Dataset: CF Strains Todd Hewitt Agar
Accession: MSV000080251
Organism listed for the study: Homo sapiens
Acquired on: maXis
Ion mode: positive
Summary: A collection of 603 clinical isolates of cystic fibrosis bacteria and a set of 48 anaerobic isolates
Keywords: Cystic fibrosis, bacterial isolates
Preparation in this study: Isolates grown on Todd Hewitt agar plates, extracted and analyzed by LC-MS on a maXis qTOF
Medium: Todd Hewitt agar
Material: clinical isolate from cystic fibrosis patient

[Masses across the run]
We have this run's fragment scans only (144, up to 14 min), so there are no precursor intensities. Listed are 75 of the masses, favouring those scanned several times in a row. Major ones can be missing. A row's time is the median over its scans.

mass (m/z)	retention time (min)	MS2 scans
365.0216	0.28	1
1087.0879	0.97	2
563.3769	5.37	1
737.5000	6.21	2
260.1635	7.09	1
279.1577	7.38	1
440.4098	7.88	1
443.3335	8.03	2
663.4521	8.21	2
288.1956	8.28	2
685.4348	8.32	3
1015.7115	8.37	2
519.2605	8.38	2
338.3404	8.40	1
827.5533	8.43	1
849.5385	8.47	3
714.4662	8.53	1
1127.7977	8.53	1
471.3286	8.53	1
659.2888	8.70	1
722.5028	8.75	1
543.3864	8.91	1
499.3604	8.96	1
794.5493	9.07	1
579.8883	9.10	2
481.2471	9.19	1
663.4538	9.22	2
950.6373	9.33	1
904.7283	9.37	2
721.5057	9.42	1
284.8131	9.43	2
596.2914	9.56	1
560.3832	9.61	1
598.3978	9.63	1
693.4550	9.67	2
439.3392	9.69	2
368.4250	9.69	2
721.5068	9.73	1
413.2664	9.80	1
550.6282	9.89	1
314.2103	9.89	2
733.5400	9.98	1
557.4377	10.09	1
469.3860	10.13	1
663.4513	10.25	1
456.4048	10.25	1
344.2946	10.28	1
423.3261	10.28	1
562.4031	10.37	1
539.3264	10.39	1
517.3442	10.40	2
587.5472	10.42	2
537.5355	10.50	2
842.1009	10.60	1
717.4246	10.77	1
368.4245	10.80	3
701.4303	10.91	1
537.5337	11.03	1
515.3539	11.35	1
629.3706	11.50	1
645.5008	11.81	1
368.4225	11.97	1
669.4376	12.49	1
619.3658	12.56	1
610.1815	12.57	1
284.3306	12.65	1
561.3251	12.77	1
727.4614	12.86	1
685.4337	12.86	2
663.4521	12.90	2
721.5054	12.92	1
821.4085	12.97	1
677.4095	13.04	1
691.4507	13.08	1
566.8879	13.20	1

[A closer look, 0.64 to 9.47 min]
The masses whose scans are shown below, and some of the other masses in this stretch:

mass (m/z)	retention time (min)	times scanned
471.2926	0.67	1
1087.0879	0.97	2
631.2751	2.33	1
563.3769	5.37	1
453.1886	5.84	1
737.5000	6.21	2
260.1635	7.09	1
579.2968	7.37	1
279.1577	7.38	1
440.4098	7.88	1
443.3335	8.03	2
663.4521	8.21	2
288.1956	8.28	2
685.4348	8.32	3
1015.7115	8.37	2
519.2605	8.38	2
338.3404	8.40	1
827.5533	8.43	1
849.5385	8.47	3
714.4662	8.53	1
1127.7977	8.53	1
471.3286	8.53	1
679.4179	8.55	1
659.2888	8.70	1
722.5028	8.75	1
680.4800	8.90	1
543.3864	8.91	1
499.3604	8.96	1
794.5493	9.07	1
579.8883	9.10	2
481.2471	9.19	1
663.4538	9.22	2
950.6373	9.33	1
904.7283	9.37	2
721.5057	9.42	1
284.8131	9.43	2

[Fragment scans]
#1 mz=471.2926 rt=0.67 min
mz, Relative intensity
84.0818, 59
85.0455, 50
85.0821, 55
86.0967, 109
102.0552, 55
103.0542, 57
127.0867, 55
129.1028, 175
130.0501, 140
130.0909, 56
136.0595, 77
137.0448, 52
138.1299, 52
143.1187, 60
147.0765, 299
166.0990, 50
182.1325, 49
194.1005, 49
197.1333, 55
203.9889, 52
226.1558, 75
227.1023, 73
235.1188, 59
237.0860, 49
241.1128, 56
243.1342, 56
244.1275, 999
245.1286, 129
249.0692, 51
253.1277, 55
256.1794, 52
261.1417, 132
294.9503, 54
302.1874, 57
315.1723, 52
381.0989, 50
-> Tentative composition C21H39N6O6+. A better scan would help confirm this.
Assigned peaks:
- 84.0818 = C5H10N+
- 86.0967 = C5H12N+
- 102.0552 = C4H8NO2+
- 103.0542 = C8H7+
- 127.0867 = C6H11N2O+
- 129.1028 = C6H13N2O+
- 130.0501 = C5H8NO3+
- 136.0595 = C4H10NO4+
- 143.1187 = C7H15N2O+
- 147.0765 = C5H11N2O3+
- 197.1333 = C15H17+
- 241.1128 = C6H17N4O6+
- 244.1275 = C10H18N3O4+
- 253.1277 = C11H17N4O3+
- 256.1794 = C16H22N3+
Chance of each structure for C21H38N6O6 [M+H]+:
- CC(C)C(NC(=O)C(N)CCCCN)C(=O)N1CCCC1C(=O)NC(CCC(N)=O)C(=O)O (in silico) (0.11)
- something else (0.89)

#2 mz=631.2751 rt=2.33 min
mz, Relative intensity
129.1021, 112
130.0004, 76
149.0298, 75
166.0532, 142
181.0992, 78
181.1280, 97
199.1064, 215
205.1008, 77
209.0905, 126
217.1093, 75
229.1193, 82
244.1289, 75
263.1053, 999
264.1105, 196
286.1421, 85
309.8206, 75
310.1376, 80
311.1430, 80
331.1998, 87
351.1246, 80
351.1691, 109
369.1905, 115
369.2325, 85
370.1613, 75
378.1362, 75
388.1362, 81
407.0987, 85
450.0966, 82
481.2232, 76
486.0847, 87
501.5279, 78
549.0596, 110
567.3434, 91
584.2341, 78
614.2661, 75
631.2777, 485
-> Ion C26H43N6O10S+, likely [M+H]+ of C26H42N6O10S; structure open. A better scan would help confirm this.
Assigned peaks:
- 129.1021 = C6H13N2O+
- 166.0532 = C5H12NO3S+
- 181.1280 = C5H17N4O3+
- 199.1064 = C9H15N2O3+
- 209.0905 = C10H13N2O3+
- 244.1289 = C10H18N3O4+
- 331.1998 = C19H27N2O3+
- 351.1691 = C13H27N4O5S+
- 584.2341 = C25H38N5O9S+
- 631.2777 = precursor
Chance of each structure for C26H42N6O10S [M+H]+:
- CS(=O)CCC(NC(=O)C1CCCN1C(=O)C(CCC(=O)O)NC(=O)C(CCCCN)NC(=O)C1CCC(=O)N1)C(=O)O (in silico) (0.17)
- something else (0.83)

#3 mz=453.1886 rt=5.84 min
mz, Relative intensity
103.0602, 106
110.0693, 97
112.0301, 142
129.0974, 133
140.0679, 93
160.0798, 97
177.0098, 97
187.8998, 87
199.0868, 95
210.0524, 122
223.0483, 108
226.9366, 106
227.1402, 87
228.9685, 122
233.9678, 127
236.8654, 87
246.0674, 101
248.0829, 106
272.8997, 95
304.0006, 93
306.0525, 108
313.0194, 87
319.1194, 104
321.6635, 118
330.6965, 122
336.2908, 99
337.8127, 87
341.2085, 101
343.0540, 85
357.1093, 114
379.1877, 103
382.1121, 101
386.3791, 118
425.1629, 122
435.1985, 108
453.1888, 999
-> Tentative composition C24H30NaO7+. Another ion of the same compound would help confirm this.

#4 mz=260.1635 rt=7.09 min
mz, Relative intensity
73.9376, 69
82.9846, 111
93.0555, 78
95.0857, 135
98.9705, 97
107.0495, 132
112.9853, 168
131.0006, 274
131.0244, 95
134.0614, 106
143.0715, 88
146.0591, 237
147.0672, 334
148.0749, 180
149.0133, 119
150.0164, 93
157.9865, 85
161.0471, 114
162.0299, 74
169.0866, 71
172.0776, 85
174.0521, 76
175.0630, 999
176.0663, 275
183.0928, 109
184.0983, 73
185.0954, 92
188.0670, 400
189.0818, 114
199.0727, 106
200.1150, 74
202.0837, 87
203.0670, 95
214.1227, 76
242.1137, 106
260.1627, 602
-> Likely 2-heptyl-3-hydroxy-4(1H)-Quinolone, CCCCCCCc1nc2ccccc2c(O)c1O or a close isomer (C16H21NO2, [M+H]+).
Assigned peaks:
- 95.0857 = C7H11+
- 107.0495 = C7H7O+
- 146.0591 = C9H8NO+
- 148.0749 = C9H10NO+
- 185.0954 = C13H13O+
- 214.1227 = C14H16NO+
- 260.1627 = precursor
Chance of each structure for C16H21NO2 [M+H]+:
- 2-heptyl-3-hydroxy-4(1H)-Quinolone, CCCCCCCc1nc2ccccc2c(O)c1O (0.43)
- something else (0.57)

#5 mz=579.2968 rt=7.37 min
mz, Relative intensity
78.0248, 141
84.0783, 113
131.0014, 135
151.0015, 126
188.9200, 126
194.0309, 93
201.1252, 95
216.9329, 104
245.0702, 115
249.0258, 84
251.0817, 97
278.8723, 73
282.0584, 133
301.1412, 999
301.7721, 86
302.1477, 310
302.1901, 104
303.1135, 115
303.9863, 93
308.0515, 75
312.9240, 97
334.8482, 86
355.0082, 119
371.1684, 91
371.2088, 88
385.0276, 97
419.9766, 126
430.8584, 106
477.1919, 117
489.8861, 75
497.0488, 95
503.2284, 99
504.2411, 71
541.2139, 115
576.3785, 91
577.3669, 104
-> Tentative composition C32H44NaO8+. A better scan would help confirm this.

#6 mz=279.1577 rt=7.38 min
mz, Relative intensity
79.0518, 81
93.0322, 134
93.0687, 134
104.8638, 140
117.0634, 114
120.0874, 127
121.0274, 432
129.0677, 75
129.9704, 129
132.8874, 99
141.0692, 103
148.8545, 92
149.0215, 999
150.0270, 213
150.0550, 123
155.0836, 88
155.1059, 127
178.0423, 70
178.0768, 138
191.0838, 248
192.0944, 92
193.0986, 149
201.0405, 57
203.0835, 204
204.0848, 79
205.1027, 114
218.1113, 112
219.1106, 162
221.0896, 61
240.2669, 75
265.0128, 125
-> Ion C16H23O4+, likely [M+H]+ of C16H22O4; structure open.
Assigned peaks:
- 93.0322 = C6H5O+
- 93.0687 = C7H9+
- 121.0274 = C7H5O2+
- 141.0692 = C11H9+
- 149.0215 = C8H5O3+
- 155.1059 = C9H15O2+
- 191.0838 = C15H11+
Chance of each structure for C16H22O4 [M+H]+:
- Dibutyl phthalate, CCCCOC(=O)c1ccccc1C(=O)OCCCC (0.25)
- 2-Methyl butyl propyl phthalate, CCCOC(=O)c1ccccc1C(=O)OCC(C)CC (0.04)
- Diisobutyl phthalate, CC(C)COC(=O)c1ccccc1C(=O)OCC(C)C (0.04)
- something else (0.67)

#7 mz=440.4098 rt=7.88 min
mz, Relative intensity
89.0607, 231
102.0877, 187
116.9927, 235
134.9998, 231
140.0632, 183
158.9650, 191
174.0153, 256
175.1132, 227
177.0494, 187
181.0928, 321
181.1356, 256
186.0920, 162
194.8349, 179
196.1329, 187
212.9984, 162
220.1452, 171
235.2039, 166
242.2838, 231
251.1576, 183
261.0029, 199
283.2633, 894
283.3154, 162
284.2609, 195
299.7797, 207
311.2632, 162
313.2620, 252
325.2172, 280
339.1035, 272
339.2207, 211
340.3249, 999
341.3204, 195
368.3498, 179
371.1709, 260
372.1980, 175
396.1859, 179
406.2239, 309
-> Tentative composition C27H54NO3+. A better scan would help confirm this. Much of the strong signal is not assigned to this ion.

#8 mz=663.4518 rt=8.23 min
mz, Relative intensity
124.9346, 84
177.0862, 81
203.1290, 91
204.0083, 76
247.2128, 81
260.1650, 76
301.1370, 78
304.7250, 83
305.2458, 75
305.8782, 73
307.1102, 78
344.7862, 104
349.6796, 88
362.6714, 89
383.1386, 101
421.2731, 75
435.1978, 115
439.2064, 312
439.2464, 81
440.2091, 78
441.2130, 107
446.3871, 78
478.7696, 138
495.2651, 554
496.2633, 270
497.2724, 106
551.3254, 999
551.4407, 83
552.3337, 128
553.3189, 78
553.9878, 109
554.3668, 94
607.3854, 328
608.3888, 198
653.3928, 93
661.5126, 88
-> [M+H]+ of C42H63O4P; a weak lead is Tris(2,4-di-tert-butylphenyl)phosphate, CC(C)(C)c1ccc(OP(=O)(Oc2ccc(C(C)(C)C)cc2C(C)(C)C)Oc2ccc(C(C)(C)C)cc2C(C)(C)C)c(C(C)(C)C)c1 or something close to it. Class: Organic phosphoric acids and derivatives.
Assigned peaks:
- 383.1386 = C22H24O4P+
- 495.2651 = C30H40O4P+
- 551.3254 = C34H48O4P+
- 607.3854 = C38H56O4P+
Chance of each structure for C42H63O4P [M+H]+:
- Tris(2,4-di-tert-butylphenyl)phosphate, CC(C)(C)c1ccc(OP(=O)(Oc2ccc(C(C)(C)C)cc2C(C)(C)C)Oc2ccc(C(C)(C)C)cc2C(C)(C)C)c(C(C)(C)C)c1 (0.43)
- tris(2,6-ditert-butylphenyl) phosphate, CC(C)(C)c1cccc(C(C)(C)C)c1OP(=O)(Oc1c(C(C)(C)C)cccc1C(C)(C)C)Oc1c(C(C)(C)C)cccc1C(C)(C)C (0.06)
- something else (0.51)

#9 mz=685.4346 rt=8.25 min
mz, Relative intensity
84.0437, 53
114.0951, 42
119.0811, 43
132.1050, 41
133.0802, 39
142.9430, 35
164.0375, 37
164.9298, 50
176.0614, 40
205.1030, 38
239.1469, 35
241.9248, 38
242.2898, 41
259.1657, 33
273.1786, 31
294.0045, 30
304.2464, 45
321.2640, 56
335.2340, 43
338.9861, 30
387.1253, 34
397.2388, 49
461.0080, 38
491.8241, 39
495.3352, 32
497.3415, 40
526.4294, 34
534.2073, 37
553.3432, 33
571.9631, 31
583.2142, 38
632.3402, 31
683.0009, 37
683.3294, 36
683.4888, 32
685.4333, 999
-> Ion formula C42H63NaO4P+; adduct and structure open. Another ion of the same compound would help confirm this.

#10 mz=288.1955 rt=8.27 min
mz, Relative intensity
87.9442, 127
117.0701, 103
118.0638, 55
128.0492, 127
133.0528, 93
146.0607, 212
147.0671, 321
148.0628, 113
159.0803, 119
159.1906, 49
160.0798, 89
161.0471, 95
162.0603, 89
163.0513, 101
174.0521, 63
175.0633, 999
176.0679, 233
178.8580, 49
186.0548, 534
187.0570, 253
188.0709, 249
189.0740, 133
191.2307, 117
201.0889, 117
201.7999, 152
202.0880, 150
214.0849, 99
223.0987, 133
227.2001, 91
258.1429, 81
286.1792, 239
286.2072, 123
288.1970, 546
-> Ion formula C18H26NO2+; adduct and structure open.

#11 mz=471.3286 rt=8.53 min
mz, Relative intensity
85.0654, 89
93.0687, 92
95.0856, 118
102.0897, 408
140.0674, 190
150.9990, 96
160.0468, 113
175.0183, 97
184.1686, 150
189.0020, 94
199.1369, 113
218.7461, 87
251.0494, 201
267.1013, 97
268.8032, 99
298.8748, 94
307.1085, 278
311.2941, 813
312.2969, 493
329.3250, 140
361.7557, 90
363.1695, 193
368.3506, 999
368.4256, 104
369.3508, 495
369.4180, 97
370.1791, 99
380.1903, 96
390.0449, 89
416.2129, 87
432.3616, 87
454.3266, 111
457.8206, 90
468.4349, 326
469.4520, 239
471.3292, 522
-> By mass alone: 95.0856 C7H11+, 85.0654 C5H9O+.

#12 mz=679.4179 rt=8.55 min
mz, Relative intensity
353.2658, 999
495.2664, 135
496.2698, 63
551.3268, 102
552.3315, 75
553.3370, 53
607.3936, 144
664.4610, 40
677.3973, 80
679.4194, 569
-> Likely CC(C)(C)c1cc(CCC(=O)OCC(CO)(CO)COC(=O)CCc2cc(C(C)(C)C)c(O)c(C(C)(C)C)c2)cc(C(C)(C)C)c1O (C39H60O8, [M+Na]+). Another ion of the same compound would help confirm this.
Assigned peaks:
- 495.2664 = C28H40NaO6+
- 679.4194 = precursor

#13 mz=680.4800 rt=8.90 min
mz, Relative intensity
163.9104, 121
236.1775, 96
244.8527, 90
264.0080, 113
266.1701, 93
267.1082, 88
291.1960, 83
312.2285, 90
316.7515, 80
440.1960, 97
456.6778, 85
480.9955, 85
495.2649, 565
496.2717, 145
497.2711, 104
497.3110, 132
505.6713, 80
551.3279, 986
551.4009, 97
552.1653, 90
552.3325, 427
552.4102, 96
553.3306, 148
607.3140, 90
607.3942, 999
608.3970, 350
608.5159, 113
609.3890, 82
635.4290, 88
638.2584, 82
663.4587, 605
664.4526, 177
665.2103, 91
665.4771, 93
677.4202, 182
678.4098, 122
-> [M+NH4]+ of C42H63O4P; a weak lead is Tris(2,4-di-tert-butylphenyl)phosphate, CC(C)(C)c1ccc(OP(=O)(Oc2ccc(C(C)(C)C)cc2C(C)(C)C)Oc2ccc(C(C)(C)C)cc2C(C)(C)C)c(C(C)(C)C)c1 or something close to it.
Assigned peaks:
- 440.1960 = C25H31NO4P+
- 495.2649 = C30H40O4P+
- 551.3279 = C34H48O4P+
- 607.3942 = C38H56O4P+
Chance of each structure for C42H63O4P [M+NH4]+:
- Tris(2,4-di-tert-butylphenyl)phosphate, CC(C)(C)c1ccc(OP(=O)(Oc2ccc(C(C)(C)C)cc2C(C)(C)C)Oc2ccc(C(C)(C)C)cc2C(C)(C)C)c(C(C)(C)C)c1 (0.43)
- something else (0.57)

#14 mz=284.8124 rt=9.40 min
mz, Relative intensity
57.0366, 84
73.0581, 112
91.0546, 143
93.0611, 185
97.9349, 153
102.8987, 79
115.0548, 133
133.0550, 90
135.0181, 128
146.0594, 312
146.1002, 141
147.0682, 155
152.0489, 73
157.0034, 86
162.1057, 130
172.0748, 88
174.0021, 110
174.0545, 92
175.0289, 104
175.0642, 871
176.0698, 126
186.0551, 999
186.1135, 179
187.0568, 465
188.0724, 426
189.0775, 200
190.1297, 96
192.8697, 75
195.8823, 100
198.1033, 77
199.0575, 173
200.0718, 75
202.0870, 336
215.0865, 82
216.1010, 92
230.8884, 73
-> No confident match or formula.

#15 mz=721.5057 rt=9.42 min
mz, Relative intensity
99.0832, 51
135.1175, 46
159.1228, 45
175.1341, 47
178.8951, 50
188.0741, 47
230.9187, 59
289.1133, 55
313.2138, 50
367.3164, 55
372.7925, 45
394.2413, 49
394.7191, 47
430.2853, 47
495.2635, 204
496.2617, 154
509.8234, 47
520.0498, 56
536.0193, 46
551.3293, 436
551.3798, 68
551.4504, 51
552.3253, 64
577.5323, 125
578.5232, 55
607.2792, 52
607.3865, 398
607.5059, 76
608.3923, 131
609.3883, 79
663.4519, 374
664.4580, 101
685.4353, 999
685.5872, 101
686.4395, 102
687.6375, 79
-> Tentative composition C44H70N2O4P+. Another ion of the same compound would help confirm this.
Assigned peaks:
- 135.1175 = C10H15+
- 495.2635 = C30H40O4P+
- 496.2617 = C29H39NO4P+
- 551.3293 = C34H48O4P+
- 552.3253 = C33H47NO4P+
- 577.5323 = C41H69O+
- 578.5232 = C40H68NO+
- 607.3865 = C38H56O4P+
- 663.4519 = C42H64O4P+

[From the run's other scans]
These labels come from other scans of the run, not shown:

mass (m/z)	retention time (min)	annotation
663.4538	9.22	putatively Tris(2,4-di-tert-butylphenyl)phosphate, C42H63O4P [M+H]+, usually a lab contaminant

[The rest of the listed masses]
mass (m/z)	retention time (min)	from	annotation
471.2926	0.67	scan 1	tentatively C21H39N6O6+
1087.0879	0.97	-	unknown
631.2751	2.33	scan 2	probably C26H42N6O10S [M+H]+
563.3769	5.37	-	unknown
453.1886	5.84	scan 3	tentatively C24H30NaO7+
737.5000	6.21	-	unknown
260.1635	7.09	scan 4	likely 2-heptyl-3-hydroxy-4(1H)-Quinolone or an isomer, C16H21NO2 [M+H]+
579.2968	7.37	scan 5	tentatively C32H44NaO8+
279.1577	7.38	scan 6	probably C16H22O4 [M+H]+
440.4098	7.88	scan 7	tentatively C27H54NO3+ (the spectrum may be mixed)
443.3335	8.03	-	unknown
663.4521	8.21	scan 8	tentatively Tris(2,4-di-tert-butylphenyl)phosphate or an isomer, C42H63O4P [M+H]+, usually a lab contaminant
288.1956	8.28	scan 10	probably C18H26NO2+
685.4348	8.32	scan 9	probably C42H63NaO4P+
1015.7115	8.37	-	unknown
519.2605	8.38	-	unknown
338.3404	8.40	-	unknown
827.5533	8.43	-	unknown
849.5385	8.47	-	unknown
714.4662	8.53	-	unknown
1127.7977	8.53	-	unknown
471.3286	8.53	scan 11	unknown
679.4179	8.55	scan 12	likely CC(C)(C)c1cc(CCC(=O)OCC(CO)(CO)COC(=O)CCc2cc(C(C)(C)C)c(O)c(C(C)(C)C)c2)cc(C(C)(C)C)c1O, C39H60O8 [M+Na]+, usually a lab contaminant
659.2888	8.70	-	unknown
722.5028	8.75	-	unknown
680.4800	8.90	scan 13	tentatively Tris(2,4-di-tert-butylphenyl)phosphate or an isomer, C42H63O4P [M+NH4]+, usually a lab contaminant
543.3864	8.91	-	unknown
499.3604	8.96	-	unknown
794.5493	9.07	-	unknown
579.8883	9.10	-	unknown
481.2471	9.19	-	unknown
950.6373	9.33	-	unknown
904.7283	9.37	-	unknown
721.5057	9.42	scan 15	tentatively C44H70N2O4P+
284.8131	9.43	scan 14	unknown